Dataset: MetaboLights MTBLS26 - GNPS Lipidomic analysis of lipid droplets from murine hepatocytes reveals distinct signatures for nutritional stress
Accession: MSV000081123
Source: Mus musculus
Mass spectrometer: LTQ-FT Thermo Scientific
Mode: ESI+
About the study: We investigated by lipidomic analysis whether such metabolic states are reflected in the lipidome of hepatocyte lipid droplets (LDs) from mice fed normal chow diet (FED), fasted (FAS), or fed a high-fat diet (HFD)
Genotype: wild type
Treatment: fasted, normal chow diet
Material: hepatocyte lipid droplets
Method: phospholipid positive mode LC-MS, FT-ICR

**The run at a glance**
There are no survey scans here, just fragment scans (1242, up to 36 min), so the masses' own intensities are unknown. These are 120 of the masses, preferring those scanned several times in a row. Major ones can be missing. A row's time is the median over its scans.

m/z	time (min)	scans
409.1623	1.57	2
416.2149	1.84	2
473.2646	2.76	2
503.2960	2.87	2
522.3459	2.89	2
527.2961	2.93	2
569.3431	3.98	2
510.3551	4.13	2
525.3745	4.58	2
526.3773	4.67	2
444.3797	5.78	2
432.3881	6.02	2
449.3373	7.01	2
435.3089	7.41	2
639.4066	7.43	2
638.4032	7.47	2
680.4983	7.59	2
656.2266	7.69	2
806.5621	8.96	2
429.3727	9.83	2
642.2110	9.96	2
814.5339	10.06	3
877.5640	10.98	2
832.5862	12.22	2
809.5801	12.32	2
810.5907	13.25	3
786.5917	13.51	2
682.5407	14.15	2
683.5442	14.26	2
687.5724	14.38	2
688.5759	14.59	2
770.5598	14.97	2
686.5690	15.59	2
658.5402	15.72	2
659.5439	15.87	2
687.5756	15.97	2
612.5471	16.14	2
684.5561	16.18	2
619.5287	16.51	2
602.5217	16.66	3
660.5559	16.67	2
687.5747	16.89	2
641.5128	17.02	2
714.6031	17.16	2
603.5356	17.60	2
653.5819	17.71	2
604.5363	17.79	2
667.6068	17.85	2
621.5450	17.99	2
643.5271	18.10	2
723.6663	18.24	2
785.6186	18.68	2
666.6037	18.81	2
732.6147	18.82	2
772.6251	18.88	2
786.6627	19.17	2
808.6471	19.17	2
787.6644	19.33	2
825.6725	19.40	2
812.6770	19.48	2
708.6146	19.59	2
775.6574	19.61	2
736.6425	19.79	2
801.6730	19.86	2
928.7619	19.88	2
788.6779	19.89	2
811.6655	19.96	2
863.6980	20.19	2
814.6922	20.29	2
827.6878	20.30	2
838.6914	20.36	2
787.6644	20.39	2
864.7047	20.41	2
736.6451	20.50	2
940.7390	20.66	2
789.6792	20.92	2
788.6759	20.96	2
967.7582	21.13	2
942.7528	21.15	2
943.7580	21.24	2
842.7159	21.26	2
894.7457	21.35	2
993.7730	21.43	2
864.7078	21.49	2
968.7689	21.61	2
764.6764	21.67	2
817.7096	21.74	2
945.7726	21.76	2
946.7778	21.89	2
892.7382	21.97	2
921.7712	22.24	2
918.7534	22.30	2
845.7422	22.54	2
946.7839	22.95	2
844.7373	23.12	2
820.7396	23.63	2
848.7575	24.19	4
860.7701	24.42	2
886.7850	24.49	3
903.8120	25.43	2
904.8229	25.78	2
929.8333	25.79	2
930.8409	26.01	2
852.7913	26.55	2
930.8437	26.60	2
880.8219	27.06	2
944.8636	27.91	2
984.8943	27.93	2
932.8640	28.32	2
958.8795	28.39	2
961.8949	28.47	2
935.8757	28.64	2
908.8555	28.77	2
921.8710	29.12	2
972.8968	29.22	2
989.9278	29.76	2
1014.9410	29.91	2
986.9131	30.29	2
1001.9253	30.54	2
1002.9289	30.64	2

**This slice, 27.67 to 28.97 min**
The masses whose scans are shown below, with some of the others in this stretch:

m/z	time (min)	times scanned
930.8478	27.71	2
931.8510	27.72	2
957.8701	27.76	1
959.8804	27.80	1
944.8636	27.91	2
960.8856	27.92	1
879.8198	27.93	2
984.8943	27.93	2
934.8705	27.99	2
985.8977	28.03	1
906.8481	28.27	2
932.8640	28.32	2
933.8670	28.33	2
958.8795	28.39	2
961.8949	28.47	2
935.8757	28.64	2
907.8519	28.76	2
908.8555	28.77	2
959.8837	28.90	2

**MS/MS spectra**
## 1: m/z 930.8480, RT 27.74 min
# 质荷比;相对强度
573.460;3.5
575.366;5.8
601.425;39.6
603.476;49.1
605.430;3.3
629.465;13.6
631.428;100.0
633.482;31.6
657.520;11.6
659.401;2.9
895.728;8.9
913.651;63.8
Ion formula probably C59H112NO6+. Some main peaks are unassigned, so the spectrum may be mixed.

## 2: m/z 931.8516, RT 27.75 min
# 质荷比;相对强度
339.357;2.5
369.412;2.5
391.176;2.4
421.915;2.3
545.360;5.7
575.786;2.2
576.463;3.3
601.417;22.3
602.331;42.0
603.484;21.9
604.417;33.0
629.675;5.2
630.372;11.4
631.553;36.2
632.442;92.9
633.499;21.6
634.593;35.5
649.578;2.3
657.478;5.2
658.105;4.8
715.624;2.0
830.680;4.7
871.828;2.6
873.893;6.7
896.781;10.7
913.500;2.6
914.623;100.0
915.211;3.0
Ion formula probably C59H112NO6+. What was isolated is the M+1 isotope of that ion.

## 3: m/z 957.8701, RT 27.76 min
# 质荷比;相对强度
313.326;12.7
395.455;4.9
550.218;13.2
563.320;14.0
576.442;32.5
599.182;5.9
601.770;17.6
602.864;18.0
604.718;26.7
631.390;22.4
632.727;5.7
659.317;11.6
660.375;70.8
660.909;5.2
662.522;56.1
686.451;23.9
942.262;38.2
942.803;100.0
Ion formula probably C61H114NO6+. What was isolated is the M+1 isotope of that ion.

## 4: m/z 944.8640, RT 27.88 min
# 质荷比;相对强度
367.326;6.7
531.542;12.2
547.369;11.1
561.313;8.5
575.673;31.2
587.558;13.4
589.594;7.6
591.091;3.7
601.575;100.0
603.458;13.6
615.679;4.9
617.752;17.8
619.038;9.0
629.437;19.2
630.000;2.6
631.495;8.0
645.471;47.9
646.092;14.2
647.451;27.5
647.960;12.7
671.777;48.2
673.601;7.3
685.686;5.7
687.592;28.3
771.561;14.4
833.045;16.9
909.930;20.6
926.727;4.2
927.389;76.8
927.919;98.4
Ion formula probably C60H114NO6+.

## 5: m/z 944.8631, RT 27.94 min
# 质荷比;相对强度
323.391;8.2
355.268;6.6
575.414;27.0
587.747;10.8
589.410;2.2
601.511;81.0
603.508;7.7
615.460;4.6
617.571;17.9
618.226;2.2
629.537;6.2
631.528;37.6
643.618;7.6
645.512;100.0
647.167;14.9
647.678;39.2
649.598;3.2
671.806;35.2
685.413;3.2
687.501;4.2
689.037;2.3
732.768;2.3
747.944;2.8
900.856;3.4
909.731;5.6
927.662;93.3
Ion formula probably C60H114NO6+. Some main peaks are unassigned, so the spectrum may be mixed.

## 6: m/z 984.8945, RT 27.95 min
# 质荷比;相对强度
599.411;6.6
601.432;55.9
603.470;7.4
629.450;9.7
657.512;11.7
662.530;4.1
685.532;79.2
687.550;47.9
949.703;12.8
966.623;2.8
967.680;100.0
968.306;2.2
Ion formula probably C63H118NO6+. Some main peaks are unassigned, so the spectrum may be mixed.

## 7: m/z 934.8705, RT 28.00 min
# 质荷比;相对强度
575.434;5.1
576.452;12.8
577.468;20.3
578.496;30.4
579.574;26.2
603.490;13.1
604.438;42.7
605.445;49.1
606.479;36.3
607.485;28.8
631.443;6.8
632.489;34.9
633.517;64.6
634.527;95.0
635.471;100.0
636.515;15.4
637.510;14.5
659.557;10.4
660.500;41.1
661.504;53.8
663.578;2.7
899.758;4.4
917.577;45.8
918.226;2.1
Ion formula probably C59H114NO6+. What was isolated is the M+2 isotope of that ion.

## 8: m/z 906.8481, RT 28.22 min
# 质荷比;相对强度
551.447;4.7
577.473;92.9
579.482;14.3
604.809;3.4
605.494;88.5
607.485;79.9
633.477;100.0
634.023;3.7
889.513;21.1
Ion formula probably C57H112NO6+. Some main peaks are unassigned, so the spectrum may be mixed.

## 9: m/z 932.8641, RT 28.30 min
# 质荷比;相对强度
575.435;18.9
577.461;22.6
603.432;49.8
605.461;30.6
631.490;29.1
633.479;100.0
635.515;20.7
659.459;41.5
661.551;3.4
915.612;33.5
Composition C59H114NO6+; not identified further. This scan alone may not settle the call. Some main peaks are unassigned, so the spectrum may be mixed.

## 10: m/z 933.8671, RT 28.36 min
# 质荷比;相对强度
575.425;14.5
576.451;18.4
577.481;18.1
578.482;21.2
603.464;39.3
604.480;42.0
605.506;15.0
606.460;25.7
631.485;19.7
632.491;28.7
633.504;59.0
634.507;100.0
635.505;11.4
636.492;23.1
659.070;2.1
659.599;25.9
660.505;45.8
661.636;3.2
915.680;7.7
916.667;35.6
Ion formula probably C59H114NO6+. What was isolated is the M+1 isotope of that ion.

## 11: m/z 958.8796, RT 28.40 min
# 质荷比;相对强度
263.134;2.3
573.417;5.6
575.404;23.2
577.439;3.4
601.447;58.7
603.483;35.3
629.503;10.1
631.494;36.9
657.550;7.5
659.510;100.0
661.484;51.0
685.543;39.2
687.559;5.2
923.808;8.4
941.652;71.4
Ion formula probably C61H116NO6+. This scan alone may not settle the call. Some main peaks are unassigned, so the spectrum may be mixed.

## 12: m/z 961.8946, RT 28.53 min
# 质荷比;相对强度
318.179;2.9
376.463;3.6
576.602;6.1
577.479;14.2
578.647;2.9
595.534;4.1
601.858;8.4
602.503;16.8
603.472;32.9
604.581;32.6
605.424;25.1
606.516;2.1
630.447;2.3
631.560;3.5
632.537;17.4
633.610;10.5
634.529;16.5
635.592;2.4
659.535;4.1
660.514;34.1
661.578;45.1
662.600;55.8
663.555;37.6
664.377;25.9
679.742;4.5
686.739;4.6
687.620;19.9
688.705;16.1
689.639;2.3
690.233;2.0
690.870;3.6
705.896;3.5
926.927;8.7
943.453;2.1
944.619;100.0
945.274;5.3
Ion formula probably C61H118NO6+. What was isolated is the M+1 isotope of that ion.

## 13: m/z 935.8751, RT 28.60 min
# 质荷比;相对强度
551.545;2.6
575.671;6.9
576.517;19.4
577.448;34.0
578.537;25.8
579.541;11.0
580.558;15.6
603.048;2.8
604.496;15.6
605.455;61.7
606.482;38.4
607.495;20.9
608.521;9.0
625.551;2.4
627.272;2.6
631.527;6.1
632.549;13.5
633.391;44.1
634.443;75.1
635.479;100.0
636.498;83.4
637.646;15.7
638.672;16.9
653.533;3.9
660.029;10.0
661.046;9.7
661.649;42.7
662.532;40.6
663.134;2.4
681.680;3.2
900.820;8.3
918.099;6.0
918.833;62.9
Ion formula probably C59H116NO6+. What was isolated is the M+1 isotope of that ion.

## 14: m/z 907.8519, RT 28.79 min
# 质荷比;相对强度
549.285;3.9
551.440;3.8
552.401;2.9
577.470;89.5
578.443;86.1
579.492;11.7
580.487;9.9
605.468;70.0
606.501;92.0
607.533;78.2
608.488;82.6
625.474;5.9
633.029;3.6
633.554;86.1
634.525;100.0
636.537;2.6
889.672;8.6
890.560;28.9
Ion formula probably C57H112NO6+. What was isolated is the M+1 isotope of that ion.

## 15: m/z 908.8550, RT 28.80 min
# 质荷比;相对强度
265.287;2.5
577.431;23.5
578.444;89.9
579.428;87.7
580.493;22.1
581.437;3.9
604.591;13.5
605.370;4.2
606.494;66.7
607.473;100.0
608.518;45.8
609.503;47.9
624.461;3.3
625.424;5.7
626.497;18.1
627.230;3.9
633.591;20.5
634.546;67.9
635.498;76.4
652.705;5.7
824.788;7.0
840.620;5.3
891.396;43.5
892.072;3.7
Ion formula probably C57H112NO6+. What was isolated is the M+2 isotope of that ion.

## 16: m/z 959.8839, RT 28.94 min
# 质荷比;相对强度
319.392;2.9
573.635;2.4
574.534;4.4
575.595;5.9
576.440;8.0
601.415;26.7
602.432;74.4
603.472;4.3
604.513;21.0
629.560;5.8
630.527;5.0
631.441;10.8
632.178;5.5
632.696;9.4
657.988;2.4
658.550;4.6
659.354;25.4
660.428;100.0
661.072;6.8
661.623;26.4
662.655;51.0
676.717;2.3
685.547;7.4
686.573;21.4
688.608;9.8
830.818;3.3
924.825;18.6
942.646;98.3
Ion formula probably C61H116NO6+. What was isolated is the M+1 isotope of that ion.

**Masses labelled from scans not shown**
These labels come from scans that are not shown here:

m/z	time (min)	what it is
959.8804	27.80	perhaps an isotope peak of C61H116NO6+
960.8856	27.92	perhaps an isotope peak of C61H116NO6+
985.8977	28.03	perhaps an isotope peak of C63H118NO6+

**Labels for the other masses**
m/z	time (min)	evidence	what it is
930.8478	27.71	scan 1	tentatively C59H112NO6+ (the spectrum may be mixed)
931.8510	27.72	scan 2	perhaps an isotope peak of C59H112NO6+
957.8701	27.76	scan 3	perhaps an isotope peak of C61H114NO6+
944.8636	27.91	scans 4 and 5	tentatively C60H114NO6+
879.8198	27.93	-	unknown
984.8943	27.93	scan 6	tentatively C63H118NO6+ (the spectrum may be mixed)
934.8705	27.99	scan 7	perhaps an isotope peak of C59H114NO6+
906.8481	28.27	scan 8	tentatively C57H112NO6+ (the spectrum may be mixed)
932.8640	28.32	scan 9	probably C59H114NO6+ (the spectrum may be mixed)
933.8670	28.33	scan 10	perhaps an isotope peak of C59H114NO6+
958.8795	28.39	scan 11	tentatively C61H116NO6+ (the spectrum may be mixed)
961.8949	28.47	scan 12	perhaps an isotope peak of C61H118NO6+
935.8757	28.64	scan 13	perhaps an isotope peak of C59H116NO6+
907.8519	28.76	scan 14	perhaps an isotope peak of C57H112NO6+
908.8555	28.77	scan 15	perhaps an isotope peak of C57H112NO6+
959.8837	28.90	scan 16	perhaps an isotope peak of C61H116NO6+